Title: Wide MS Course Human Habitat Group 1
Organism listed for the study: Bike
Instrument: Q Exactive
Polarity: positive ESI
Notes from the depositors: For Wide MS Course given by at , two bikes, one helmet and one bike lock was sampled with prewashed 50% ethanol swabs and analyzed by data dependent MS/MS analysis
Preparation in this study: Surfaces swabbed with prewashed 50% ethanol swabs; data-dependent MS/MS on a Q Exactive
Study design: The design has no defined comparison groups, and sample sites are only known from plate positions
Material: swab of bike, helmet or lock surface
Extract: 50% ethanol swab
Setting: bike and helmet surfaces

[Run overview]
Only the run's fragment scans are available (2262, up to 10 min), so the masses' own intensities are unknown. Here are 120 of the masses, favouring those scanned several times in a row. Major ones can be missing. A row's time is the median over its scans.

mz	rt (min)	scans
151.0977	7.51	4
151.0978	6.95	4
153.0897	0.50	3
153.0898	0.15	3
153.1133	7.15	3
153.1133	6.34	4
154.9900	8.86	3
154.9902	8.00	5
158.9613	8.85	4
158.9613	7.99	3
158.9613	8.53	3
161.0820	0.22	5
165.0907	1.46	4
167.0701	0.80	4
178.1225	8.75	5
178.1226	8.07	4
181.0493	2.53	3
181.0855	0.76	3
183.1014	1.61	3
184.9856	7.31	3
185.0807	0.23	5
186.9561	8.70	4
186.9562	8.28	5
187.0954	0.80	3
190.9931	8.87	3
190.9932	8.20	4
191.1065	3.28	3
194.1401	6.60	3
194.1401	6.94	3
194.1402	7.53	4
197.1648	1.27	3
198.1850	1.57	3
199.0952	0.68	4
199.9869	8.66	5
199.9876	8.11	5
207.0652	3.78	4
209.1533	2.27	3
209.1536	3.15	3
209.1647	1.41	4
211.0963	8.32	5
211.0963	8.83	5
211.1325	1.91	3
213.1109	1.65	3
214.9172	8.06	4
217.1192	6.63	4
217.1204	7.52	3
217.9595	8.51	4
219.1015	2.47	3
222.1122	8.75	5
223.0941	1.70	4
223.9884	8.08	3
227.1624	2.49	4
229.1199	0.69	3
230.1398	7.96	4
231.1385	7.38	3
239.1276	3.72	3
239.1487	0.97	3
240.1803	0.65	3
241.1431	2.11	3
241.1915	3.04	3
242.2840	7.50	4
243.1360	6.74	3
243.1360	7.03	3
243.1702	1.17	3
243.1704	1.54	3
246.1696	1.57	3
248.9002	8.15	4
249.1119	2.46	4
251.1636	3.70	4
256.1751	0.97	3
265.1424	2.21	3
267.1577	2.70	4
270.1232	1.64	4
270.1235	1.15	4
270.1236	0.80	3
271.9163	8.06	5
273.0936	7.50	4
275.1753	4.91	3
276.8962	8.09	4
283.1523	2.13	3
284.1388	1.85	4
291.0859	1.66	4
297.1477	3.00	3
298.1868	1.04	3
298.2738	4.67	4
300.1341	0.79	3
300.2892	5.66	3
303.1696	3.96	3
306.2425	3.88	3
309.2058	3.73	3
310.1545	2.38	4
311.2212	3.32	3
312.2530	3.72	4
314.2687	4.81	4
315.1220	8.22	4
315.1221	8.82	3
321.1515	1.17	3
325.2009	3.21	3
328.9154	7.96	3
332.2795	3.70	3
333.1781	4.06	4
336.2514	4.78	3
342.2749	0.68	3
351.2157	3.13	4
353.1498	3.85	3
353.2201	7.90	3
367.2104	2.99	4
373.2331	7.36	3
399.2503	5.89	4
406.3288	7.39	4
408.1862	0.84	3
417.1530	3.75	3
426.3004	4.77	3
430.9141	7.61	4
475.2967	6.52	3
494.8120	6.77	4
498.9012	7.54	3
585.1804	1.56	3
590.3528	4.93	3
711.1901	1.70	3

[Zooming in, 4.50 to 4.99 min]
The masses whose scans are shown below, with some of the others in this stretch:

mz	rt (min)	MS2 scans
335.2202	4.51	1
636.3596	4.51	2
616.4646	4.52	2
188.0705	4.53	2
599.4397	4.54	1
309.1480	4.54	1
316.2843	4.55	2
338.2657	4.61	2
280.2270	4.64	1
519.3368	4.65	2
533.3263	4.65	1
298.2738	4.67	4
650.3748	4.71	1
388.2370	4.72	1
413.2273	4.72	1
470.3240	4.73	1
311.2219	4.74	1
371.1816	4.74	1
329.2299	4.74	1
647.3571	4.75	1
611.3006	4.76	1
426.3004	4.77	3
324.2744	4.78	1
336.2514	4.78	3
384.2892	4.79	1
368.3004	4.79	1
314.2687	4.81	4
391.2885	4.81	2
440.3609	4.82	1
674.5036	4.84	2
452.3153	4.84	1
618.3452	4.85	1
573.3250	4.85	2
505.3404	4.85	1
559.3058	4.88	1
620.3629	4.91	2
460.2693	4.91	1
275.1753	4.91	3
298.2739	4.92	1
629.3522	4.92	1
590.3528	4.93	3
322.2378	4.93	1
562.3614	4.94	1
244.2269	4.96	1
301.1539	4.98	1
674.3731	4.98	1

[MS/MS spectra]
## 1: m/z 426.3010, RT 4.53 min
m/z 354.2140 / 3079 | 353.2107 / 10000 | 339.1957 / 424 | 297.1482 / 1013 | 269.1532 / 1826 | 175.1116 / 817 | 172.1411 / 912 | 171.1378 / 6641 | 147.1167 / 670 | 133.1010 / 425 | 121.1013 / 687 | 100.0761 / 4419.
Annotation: Candidate ion formulas, none certain: C27H40NO3+ 0.44. By mass alone: 147.1167 C11H15+, 121.1013 C9H13+, 100.0761 C5H10NO+.

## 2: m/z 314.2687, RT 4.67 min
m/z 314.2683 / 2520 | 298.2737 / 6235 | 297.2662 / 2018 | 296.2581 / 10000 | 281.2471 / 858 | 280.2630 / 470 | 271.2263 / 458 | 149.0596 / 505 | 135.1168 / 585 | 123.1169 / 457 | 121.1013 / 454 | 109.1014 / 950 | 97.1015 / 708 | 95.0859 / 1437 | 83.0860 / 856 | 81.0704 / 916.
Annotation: Composition C18H36NO3+; not identified further. (p = 0.99).
Peaks: 314.2683 C18H36NO3+ (precursor); 296.2581 C18H34NO2+; 271.2263 C16H31O3+; 135.1168 C10H15+; 123.1169 C9H15+; 121.1013 C9H13+; 109.1014 C8H13+; 97.1015 C7H13+; 95.0859 C7H11+; 83.0860 C6H11+; 81.0704 C6H9+

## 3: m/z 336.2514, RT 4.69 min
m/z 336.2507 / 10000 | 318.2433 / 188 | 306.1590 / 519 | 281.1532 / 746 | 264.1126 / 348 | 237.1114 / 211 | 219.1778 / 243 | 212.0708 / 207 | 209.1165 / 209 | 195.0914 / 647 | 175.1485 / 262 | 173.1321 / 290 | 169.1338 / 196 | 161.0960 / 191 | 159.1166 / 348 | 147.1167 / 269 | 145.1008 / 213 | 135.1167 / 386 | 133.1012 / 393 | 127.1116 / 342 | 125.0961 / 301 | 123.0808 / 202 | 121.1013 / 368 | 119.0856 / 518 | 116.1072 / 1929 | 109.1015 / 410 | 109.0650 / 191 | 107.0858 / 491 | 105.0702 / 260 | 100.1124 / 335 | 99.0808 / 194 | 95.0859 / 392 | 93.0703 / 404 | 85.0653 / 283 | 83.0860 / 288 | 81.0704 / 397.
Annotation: Composition C18H35NNaO3+; not identified further. Another ion of the same compound would help confirm this. (p = 0.94).
Peaks: 336.2507 C18H35NNaO3+ (precursor); 175.1485 C13H19+; 173.1321 C13H17+; 161.0960 C11H13O+; 159.1166 C12H15+; 147.1167 C11H15+; 145.1008 C11H13+; 135.1167 C10H15+; 133.1012 C10H13+; 127.1116 C8H15O+; 125.0961 C8H13O+; 123.0808 C8H11O+; 121.1013 C9H13+; 119.0856 C9H11+; 116.1072 C6H14NO+; 109.1015 C8H13+; 109.0650 C7H9O+; 107.0858 C8H11+; 105.0702 C8H9+; 100.1124 C6H14N+; 99.0808 C6H11O+; 95.0859 C7H11+; 93.0703 C7H9+; 85.0653 C5H9O+; 83.0860 C6H11+; 81.0704 C6H9+

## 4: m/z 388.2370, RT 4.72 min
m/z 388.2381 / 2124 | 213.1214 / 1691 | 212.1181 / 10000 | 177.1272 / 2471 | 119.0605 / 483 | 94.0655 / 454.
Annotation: Ion formula probably C25H30N3O+. (p = 0.88). Likely class: Benzene and substituted derivatives.
Peaks: 388.2381 C25H30N3O+ (precursor); 212.1181 C13H14N3+; 177.1272 C12H17O+; 119.0605 C7H7N2+; 94.0655 C6H8N+

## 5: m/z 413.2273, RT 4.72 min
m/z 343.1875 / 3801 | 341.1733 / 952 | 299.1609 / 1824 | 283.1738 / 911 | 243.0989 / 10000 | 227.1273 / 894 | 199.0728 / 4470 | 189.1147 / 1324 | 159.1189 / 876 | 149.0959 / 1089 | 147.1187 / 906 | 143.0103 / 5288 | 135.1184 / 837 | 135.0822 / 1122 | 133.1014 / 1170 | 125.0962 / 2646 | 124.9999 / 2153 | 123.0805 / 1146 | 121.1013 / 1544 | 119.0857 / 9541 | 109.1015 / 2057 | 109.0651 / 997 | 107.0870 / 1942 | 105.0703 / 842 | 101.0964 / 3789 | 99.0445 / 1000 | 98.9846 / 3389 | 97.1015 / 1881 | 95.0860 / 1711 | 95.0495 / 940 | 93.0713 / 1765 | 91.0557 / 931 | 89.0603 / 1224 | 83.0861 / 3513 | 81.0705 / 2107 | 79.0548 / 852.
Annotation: Ion formula probably C18H38O8P+. This scan alone may not settle the call. (p = 0.60).
Peaks: 343.1875 C14H32O7P+; 341.1733 C14H30O7P+; 299.1609 C12H28O6P+; 243.0989 C8H20O6P+; 227.1273 C12H19O4+; 199.0728 C6H16O5P+; 149.0959 C10H13O+; 143.0103 C2H8O5P+; 133.1014 C10H13+; 125.0962 C8H13O+; 124.9999 C2H6O4P+; 123.0805 C8H11O+; 121.1013 C9H13+; 119.0857 C9H11+; 109.1015 C8H13+; 109.0651 C7H9O+; 105.0703 C8H9+; 101.0964 C6H13O+; 99.0445 C5H7O2+; 98.9846 H4O4P+; 97.1015 C7H13+; 95.0860 C7H11+; 95.0495 C6H7O+; 89.0603 C4H9O2+; 83.0861 C6H11+; 81.0705 C6H9+; 79.0548 C6H7+

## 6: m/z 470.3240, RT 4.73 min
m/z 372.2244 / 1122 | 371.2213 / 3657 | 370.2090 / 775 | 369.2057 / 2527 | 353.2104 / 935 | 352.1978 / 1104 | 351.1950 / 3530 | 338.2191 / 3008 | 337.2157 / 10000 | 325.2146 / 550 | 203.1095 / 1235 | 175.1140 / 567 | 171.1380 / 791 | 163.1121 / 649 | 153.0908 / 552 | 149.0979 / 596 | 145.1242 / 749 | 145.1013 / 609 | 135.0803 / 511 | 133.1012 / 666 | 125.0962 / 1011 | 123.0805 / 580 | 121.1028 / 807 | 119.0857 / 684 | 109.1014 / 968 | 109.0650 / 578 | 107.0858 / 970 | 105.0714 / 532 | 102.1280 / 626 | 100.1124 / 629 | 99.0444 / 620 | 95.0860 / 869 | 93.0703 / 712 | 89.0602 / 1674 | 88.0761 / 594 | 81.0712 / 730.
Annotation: By mass alone: 171.1380 C10H19O2+, 163.1121 C11H15O+, 145.1013 C11H13+, 135.0803 C9H11O+, 133.1012 C10H13+, 125.0962 C8H13O+, 123.0805 C8H11O+, 119.0857 C9H11+, 109.1014 C8H13+, 109.0650 C7H9O+, 107.0858 C8H11+, 102.1280 C6H16N+, 100.1124 C6H14N+, 99.0444 C5H7O2+, 95.0860 C7H11+, 93.0703 C7H9+, 89.0602 C4H9O2+, 88.0761 C4H10NO+. Possible markers: 89.0602 (polyethylene glycol unit).

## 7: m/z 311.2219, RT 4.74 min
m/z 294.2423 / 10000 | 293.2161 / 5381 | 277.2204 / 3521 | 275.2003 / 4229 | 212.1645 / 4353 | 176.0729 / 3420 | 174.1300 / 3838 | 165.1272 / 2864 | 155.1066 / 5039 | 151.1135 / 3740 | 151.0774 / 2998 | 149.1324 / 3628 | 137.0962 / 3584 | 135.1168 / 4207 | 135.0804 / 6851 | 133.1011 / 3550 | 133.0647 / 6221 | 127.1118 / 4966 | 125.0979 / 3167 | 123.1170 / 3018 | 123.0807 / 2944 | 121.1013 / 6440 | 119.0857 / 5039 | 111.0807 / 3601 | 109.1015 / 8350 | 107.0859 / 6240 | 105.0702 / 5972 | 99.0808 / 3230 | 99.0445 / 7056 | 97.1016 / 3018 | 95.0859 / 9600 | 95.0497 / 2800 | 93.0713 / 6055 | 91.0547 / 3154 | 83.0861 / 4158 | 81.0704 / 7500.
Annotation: Composition C18H31O4+; not identified further. (p = 0.96).
Possible structures for C18H30O4 [M+H]+ (probability): Sterebin A, CC(=O)C=CC1C(C)(O)C(O)C(O)C2C(C)(C)CCCC21C, p=0.43; CCC=CCC=CC=COC(O)CCCCCCCC(=O)O, p=0.04; none of these, p=0.53
Peaks: 275.2003 C18H27O2+; 165.1272 C11H17O+; 155.1066 C9H15O2+; 149.1324 C11H17+; 137.0962 C9H13O+; 135.1168 C10H15+; 135.0804 C9H11O+; 133.1011 C10H13+; 133.0647 C9H9O+; 127.1118 C8H15O+; 123.1170 C9H15+; 123.0807 C8H11O+; 121.1013 C9H13+; 119.0857 C9H11+; 111.0807 C7H11O+; 109.1015 C8H13+; 107.0859 C8H11+; 105.0702 C8H9+; 99.0808 C6H11O+; 99.0445 C5H7O2+; 97.1016 C7H13+; 95.0859 C7H11+; 95.0497 C6H7O+; 91.0547 C7H7+; 83.0861 C6H11+; 81.0704 C6H9+

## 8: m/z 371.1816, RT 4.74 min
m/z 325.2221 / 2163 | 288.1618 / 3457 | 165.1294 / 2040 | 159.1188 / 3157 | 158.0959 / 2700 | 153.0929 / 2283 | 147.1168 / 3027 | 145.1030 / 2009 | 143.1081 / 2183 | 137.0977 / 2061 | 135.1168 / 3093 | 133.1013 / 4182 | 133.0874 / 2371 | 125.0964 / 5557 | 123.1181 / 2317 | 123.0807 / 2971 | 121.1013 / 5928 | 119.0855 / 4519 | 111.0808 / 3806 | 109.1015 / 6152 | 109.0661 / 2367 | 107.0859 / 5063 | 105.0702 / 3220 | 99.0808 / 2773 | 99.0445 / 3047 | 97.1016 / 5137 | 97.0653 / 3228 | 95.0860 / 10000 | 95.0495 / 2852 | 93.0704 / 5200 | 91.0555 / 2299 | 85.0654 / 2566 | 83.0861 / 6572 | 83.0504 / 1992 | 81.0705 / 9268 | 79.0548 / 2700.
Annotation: Ion formula probably C20H28NaO5+. (p = 0.59).
Peaks: 147.1168 C11H15+; 135.1168 C10H15+; 133.1013 C10H13+; 125.0964 C8H13O+; 123.0807 C8H11O+; 121.1013 C9H13+; 119.0855 C9H11+; 111.0808 C7H11O+; 109.1015 C8H13+; 107.0859 C8H11+; 105.0702 C8H9+; 99.0808 C6H11O+; 99.0445 C5H7O2+; 97.1016 C7H13+; 97.0653 C6H9O+; 95.0860 C7H11+; 95.0495 C6H7O+; 93.0704 C7H9+; 85.0654 C5H9O+; 83.0861 C6H11+; 81.0705 C6H9+; 79.0548 C6H7+

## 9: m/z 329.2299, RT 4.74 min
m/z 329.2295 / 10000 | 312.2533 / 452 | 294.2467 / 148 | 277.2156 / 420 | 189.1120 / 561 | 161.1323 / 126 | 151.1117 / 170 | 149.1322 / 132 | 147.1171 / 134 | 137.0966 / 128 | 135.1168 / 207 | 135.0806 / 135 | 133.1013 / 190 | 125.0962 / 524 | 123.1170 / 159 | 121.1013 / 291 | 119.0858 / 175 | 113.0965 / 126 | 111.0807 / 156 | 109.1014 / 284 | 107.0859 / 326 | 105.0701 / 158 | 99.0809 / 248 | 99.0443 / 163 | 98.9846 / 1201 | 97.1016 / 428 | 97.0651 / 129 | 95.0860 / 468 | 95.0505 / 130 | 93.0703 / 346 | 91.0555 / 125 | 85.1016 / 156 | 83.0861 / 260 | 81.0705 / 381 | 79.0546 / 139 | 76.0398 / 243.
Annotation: C16H34NaO5+; most likely C16H34O5 as [M+Na]+. No structure assigned. Another ion of the same compound would help confirm this. (p = 0.91).
Peaks: 329.2295 C16H34NaO5+ (precursor); 189.1120 C9H17O4+; 161.1323 C12H17+; 151.1117 C10H15O+; 149.1322 C11H17+; 147.1171 C11H15+; 137.0966 C9H13O+; 135.1168 C10H15+; 135.0806 C9H11O+; 133.1013 C10H13+; 125.0962 C8H13O+; 123.1170 C9H15+; 121.1013 C9H13+; 119.0858 C9H11+; 113.0965 C7H13O+; 111.0807 C7H11O+; 109.1014 C8H13+; 107.0859 C8H11+; 105.0701 C8H9+; 99.0809 C6H11O+; 99.0443 C5H7O2+; 97.1016 C7H13+; 97.0651 C6H9O+; 95.0860 C7H11+; 93.0703 C7H9+; 85.1016 C6H13+; 83.0861 C6H11+; 81.0705 C6H9+; 79.0546 C6H7+

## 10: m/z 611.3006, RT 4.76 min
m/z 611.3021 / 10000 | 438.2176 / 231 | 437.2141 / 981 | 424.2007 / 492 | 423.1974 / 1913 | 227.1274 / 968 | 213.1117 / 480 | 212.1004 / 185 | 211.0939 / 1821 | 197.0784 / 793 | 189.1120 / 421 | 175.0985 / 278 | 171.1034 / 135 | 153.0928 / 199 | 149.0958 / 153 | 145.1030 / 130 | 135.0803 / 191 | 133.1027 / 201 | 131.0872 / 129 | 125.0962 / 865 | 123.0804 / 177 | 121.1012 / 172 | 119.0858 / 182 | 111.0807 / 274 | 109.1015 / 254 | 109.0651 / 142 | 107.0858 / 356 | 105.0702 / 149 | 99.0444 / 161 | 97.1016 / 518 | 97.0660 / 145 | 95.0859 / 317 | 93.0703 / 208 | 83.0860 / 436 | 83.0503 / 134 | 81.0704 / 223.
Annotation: Ion formula probably C29H48NaO12+.
Peaks: 611.3021 C29H48NaO12+ (precursor); 437.2141 C21H34NaO8+; 423.1974 C20H32NaO8+; 227.1274 C12H19O4+; 213.1117 C11H17O4+; 211.0939 C9H16NaO4+; 197.0784 C8H14NaO4+; 189.1120 C9H17O4+; 149.0958 C10H13O+; 135.0803 C9H11O+; 125.0962 C8H13O+; 123.0804 C8H11O+; 121.1012 C9H13+; 119.0858 C9H11+; 111.0807 C7H11O+; 109.1015 C8H13+; 109.0651 C7H9O+; 107.0858 C8H11+; 105.0702 C8H9+; 99.0444 C5H7O2+; 97.1016 C7H13+; 95.0859 C7H11+; 93.0703 C7H9+; 83.0860 C6H11+; 81.0704 C6H9+

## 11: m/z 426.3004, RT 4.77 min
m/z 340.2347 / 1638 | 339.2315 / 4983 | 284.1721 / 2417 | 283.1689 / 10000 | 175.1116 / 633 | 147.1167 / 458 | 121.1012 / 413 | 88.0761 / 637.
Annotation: Composition C27H40NO3+; not identified further. (p = 0.99). Likely class: Benzene and substituted derivatives.
Peaks: 339.2315 C23H31O2+; 283.1689 C19H23O2+; 175.1116 C12H15O+; 147.1167 C11H15+; 121.1012 C9H13+; 88.0761 C4H10NO+

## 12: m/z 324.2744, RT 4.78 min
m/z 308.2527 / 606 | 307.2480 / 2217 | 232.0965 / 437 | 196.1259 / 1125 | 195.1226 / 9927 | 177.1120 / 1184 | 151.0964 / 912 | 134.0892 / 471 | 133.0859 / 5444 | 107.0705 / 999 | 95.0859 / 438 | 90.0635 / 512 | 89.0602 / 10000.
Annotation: Comes out with scan 9, and together they fit one molecule, C16H34O5, as [M+Na]+ there and [M+NH4]+ here. Tentatively CCCCCCCCOCCOCCOCCOCCO (C16H34O5, [M+NH4]+). (p = 0.63). Likely class: Organooxygen compounds.
Possible structures for C16H34O5 [M+NH4]+ (probability): CCCCCCCCOCCOCCOCCOCCO, p=0.63; none of these, p=0.37
Peaks: 307.2480 C16H35O5+; 195.1226 C8H19O5+; 177.1120 C8H17O4+; 151.0964 C6H15O4+; 133.0859 C6H13O3+; 107.0705 C4H11O3+; 95.0859 C7H11+; 89.0602 C4H9O2+

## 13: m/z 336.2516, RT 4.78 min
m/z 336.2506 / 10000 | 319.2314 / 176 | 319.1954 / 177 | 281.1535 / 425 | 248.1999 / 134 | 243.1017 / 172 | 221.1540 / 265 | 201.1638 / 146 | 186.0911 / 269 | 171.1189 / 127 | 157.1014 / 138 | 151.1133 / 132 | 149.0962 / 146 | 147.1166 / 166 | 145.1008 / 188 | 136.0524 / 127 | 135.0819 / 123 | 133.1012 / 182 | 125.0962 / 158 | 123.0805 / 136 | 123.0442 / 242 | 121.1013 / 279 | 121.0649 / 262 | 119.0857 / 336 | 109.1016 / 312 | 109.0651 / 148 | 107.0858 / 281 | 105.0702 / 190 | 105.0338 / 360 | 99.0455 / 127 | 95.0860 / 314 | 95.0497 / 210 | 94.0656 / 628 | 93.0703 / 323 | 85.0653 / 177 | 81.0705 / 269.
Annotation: By mass alone: 149.0962 C10H13O+, 147.1166 C11H15+, 145.1008 C11H13+, 133.1012 C10H13+, 125.0962 C8H13O+, 123.0805 C8H11O+, 123.0442 C7H7O2+, 121.1013 C9H13+, 121.0649 C8H9O+, 119.0857 C9H11+, 109.1016 C8H13+, 109.0651 C7H9O+, 107.0858 C8H11+, 105.0702 C8H9+, 95.0860 C7H11+, 95.0497 C6H7O+, 94.0656 C6H8N+, 93.0703 C7H9+, 85.0653 C5H9O+, 81.0705 C6H9+.

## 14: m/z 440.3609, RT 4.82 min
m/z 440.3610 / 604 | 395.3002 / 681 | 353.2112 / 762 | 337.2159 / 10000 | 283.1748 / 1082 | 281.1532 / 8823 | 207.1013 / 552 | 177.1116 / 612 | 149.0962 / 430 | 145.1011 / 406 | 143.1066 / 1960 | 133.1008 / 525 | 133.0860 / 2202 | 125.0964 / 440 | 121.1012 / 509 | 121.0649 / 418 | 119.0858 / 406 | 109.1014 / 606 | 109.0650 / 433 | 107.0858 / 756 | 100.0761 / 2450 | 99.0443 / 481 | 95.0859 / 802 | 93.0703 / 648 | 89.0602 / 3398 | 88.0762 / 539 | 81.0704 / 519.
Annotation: By mass alone: 143.1066 C8H15O2+, 133.1008 C10H13+, 133.0860 C6H13O3+, 121.1012 C9H13+, 109.1014 C8H13+, 107.0858 C8H11+, 100.0761 C5H10NO+, 95.0859 C7H11+, 93.0703 C7H9+, 89.0602 C4H9O2+, 88.0762 C4H10NO+, 81.0704 C6H9+. Possible markers: 133.0860 (polyethylene glycol unit), 89.0602 (polyethylene glycol unit).

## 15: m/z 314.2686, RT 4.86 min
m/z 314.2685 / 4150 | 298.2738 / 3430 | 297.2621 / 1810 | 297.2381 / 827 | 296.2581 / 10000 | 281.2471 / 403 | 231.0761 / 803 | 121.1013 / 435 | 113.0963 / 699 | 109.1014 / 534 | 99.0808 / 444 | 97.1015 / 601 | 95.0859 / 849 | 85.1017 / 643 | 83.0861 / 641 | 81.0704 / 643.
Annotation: Composition C18H36NO3+; not identified further. (p = 0.99).
Peaks: 314.2685 C18H36NO3+ (precursor); 296.2581 C18H34NO2+; 121.1013 C9H13+; 113.0963 C7H13O+; 109.1014 C8H13+; 99.0808 C6H11O+; 97.1015 C7H13+; 95.0859 C7H11+; 85.1017 C6H13+; 83.0861 C6H11+; 81.0704 C6H9+

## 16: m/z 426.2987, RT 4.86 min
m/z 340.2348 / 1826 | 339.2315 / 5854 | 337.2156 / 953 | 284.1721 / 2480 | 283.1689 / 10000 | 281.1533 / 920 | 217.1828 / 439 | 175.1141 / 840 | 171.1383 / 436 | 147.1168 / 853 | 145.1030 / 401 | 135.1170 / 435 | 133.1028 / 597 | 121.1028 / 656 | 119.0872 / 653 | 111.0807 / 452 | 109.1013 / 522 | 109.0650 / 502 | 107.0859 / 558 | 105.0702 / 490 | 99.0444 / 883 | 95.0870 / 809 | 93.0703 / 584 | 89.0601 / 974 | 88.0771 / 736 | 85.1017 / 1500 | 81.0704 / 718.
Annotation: Composition C27H40NO3+; not identified further. (p = 0.90). Likely class: Benzene and substituted derivatives. This scan alone may not settle the call.
Peaks: 339.2315 C23H31O2+; 337.2156 C23H29O2+; 283.1689 C19H23O2+; 281.1533 C19H21O2+; 171.1383 C10H19O2+; 147.1168 C11H15+; 135.1170 C10H15+; 111.0807 C7H11O+; 109.1013 C8H13+; 109.0650 C7H9O+; 107.0859 C8H11+; 105.0702 C8H9+; 99.0444 C5H7O2+; 93.0703 C7H9+; 85.1017 C6H13+; 81.0704 C6H9+

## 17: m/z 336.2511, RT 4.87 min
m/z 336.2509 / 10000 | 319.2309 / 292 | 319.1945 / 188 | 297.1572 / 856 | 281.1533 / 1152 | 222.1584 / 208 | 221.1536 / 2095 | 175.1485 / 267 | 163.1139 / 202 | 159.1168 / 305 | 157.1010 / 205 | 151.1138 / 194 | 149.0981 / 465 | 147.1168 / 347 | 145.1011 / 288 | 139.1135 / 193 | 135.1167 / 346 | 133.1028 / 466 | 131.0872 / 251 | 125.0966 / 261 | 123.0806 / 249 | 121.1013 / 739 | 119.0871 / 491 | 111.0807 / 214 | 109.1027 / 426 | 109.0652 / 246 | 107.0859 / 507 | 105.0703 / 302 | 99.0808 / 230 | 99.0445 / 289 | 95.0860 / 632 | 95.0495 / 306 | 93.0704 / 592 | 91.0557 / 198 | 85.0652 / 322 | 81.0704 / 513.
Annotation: Composition C18H35NNaO3+; not identified further. Another ion of the same compound would help confirm this. (p = 0.97).
Peaks: 336.2509 C18H35NNaO3+ (precursor); 175.1485 C13H19+; 159.1168 C12H15+; 157.1010 C12H13+; 147.1168 C11H15+; 145.1011 C11H13+; 135.1167 C10H15+; 125.0966 C8H13O+; 123.0806 C8H11O+; 121.1013 C9H13+; 111.0807 C7H11O+; 109.0652 C7H9O+; 107.0859 C8H11+; 105.0703 C8H9+; 99.0808 C6H11O+; 99.0445 C5H7O2+; 95.0860 C7H11+; 95.0495 C6H7O+; 93.0704 C7H9+; 85.0652 C5H9O+; 81.0704 C6H9+

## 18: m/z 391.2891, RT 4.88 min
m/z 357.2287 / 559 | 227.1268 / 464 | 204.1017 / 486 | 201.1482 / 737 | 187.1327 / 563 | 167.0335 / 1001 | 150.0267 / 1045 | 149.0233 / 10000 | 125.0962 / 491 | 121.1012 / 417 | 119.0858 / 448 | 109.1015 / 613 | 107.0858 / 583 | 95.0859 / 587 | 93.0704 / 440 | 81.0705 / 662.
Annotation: By mass alone: 109.1015 C8H13+, 107.0858 C8H11+, 95.0859 C7H11+, 81.0705 C6H9+.

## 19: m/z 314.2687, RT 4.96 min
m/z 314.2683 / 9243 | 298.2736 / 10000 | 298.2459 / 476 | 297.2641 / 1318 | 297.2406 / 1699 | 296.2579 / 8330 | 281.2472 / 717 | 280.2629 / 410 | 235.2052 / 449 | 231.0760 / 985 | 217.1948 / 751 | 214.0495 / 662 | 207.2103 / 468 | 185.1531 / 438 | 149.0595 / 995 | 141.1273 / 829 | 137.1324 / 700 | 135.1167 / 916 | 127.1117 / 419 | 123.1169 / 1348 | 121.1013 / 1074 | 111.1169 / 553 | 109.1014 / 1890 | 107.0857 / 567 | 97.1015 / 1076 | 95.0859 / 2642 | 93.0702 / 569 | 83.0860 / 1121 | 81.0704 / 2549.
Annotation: Composition C18H36NO3+; not identified further. (p = 0.99).
Peaks: 314.2683 C18H36NO3+ (precursor); 296.2579 C18H34NO2+; 235.2052 C16H27O+; 217.1948 C16H25+; 207.2103 C15H27+; 185.1531 C11H21O2+; 141.1273 C9H17O+; 137.1324 C10H17+; 135.1167 C10H15+; 127.1117 C8H15O+; 123.1169 C9H15+; 121.1013 C9H13+; 111.1169 C8H15+; 109.1014 C8H13+; 107.0857 C8H11+; 97.1015 C7H13+; 95.0859 C7H11+; 93.0702 C7H9+; 83.0860 C6H11+; 81.0704 C6H9+

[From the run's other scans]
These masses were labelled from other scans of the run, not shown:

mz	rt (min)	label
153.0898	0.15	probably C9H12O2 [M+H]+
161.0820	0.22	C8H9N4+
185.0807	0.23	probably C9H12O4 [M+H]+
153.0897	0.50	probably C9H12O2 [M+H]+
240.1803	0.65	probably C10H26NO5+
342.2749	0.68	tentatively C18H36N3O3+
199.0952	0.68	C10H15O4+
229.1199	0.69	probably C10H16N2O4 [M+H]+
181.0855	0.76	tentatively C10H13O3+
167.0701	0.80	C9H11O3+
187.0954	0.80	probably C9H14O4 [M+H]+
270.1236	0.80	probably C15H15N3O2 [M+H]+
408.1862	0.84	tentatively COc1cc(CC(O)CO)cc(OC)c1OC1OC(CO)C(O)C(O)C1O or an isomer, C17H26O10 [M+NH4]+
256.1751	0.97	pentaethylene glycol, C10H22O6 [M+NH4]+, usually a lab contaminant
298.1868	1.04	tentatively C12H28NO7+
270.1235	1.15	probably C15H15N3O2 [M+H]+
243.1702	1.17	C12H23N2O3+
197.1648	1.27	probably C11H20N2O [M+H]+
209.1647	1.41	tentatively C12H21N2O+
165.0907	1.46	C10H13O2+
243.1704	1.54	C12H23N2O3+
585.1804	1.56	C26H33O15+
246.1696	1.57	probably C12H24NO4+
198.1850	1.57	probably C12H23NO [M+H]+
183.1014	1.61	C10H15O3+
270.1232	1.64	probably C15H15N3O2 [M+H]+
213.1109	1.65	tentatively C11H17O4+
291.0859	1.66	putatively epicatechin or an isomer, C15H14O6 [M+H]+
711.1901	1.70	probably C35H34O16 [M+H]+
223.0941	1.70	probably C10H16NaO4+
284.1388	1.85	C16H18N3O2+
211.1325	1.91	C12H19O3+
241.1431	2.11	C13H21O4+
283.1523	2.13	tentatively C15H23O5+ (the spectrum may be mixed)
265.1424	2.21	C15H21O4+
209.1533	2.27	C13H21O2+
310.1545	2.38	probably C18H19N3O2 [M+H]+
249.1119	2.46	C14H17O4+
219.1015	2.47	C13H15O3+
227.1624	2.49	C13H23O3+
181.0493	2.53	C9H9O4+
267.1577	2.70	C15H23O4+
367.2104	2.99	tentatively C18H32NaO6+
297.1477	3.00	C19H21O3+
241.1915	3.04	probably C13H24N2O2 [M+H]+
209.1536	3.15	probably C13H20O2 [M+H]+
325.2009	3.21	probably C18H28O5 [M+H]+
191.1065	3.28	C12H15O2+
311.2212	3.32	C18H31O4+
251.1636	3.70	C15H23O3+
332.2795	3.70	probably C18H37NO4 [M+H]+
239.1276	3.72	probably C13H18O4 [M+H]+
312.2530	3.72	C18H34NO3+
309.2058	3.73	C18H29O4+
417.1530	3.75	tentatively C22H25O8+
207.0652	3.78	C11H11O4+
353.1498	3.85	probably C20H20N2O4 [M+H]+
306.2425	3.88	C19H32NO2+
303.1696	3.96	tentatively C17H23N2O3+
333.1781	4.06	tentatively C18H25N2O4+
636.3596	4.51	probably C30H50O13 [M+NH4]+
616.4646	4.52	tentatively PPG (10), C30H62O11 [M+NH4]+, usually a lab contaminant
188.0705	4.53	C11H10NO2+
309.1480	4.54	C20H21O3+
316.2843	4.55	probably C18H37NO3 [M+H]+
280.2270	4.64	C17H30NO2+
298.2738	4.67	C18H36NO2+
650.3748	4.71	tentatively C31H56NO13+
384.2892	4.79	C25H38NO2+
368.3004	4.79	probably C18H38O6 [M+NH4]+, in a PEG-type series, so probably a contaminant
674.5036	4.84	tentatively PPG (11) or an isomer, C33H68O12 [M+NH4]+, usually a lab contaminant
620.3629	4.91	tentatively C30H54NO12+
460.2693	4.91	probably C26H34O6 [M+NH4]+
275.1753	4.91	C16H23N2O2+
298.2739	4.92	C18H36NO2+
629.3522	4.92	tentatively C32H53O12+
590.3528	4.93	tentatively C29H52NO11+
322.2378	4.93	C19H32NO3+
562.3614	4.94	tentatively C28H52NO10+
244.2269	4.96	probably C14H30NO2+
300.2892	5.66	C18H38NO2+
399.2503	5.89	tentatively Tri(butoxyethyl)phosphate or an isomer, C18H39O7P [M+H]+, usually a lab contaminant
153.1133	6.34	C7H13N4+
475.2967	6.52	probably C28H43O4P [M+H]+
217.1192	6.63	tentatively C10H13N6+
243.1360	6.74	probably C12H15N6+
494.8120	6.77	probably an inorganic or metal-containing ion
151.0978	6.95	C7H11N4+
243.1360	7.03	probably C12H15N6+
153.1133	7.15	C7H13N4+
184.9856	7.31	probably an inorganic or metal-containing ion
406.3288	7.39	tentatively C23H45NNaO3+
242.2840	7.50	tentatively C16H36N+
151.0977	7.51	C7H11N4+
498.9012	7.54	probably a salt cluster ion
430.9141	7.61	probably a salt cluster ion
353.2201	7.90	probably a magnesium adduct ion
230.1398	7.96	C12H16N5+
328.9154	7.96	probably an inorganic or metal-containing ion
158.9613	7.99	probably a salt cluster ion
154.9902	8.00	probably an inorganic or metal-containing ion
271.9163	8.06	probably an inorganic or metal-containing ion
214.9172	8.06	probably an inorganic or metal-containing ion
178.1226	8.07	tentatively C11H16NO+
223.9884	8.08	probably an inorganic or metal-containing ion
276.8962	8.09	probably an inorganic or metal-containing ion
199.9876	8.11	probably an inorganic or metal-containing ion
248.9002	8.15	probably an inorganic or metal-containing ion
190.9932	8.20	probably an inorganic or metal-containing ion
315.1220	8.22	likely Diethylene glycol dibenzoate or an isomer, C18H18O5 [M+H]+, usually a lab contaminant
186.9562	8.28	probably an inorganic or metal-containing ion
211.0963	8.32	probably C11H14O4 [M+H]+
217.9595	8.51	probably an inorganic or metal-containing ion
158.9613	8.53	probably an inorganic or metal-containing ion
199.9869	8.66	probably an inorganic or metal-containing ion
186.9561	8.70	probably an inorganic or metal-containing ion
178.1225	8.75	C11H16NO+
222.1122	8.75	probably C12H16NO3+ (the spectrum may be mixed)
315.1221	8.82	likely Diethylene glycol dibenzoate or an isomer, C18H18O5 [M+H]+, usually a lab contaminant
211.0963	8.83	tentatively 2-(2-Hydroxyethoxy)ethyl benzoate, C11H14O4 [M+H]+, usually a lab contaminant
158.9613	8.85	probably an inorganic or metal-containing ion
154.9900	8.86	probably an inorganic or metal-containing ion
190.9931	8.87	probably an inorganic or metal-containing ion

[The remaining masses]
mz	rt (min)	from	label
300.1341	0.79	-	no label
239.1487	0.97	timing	probably [M+H]+ of the molecule that gives 256.1751 (pentaethylene glycol), usually a lab contaminant
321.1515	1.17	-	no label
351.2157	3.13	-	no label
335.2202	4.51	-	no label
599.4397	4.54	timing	probably [M+H]+ of the molecule that gives 616.4646 (tentatively PPG (10)), usually a lab contaminant
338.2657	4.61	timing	probably [M+Na]+ of the molecule that gives 316.2843 (C18H37NO3)
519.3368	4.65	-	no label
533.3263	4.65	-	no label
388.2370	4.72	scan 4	tentatively C25H30N3O+
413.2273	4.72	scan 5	tentatively C18H38O8P+
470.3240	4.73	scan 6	no label
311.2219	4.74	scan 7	C18H31O4+
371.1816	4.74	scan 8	tentatively C20H28NaO5+
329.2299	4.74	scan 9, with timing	probably [M+Na]+ of the molecule that gives 324.2744 (tentatively CCCCCCCCOCCOCCOCCOCCO), usually a lab contaminant
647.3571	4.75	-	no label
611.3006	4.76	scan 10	tentatively C29H48NaO12+
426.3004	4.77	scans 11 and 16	C27H40NO3+
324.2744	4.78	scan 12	tentatively CCCCCCCCOCCOCCOCCOCCO, C16H34O5 [M+NH4]+, usually a lab contaminant
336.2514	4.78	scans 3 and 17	probably C18H35NNaO3+
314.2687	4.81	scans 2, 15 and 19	C18H36NO3+
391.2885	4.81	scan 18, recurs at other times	no label (perhaps background, or a peak's tail)
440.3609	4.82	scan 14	no label
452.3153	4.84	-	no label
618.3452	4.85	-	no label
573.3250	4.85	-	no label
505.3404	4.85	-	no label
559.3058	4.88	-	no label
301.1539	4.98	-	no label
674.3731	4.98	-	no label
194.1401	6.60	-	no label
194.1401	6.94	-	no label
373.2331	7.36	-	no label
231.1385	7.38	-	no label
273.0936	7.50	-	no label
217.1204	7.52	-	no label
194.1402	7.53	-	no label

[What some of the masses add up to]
- At 0.97 min, 2 masses probably come from one molecule, pentaethylene glycol (C10H22O6), usually a lab contaminant: 256.1751 [M+NH4]+ and 239.1487 [M+H]+.
- At 4.52 min, 2 masses probably come from one molecule, tentatively PPG (10) (C30H62O11), usually a lab contaminant: 616.4646 [M+NH4]+ and 599.4397 [M+H]+.
- At 4.55 min, 2 masses probably come from one molecule, C18H37NO3: 316.2843 [M+H]+ and 338.2657 [M+Na]+.
- At 4.78 min, 2 masses probably come from one molecule, tentatively CCCCCCCCOCCOCCOCCOCCO (C16H34O5), usually a lab contaminant: 324.2744 [M+NH4]+ and 329.2299 [M+Na]+.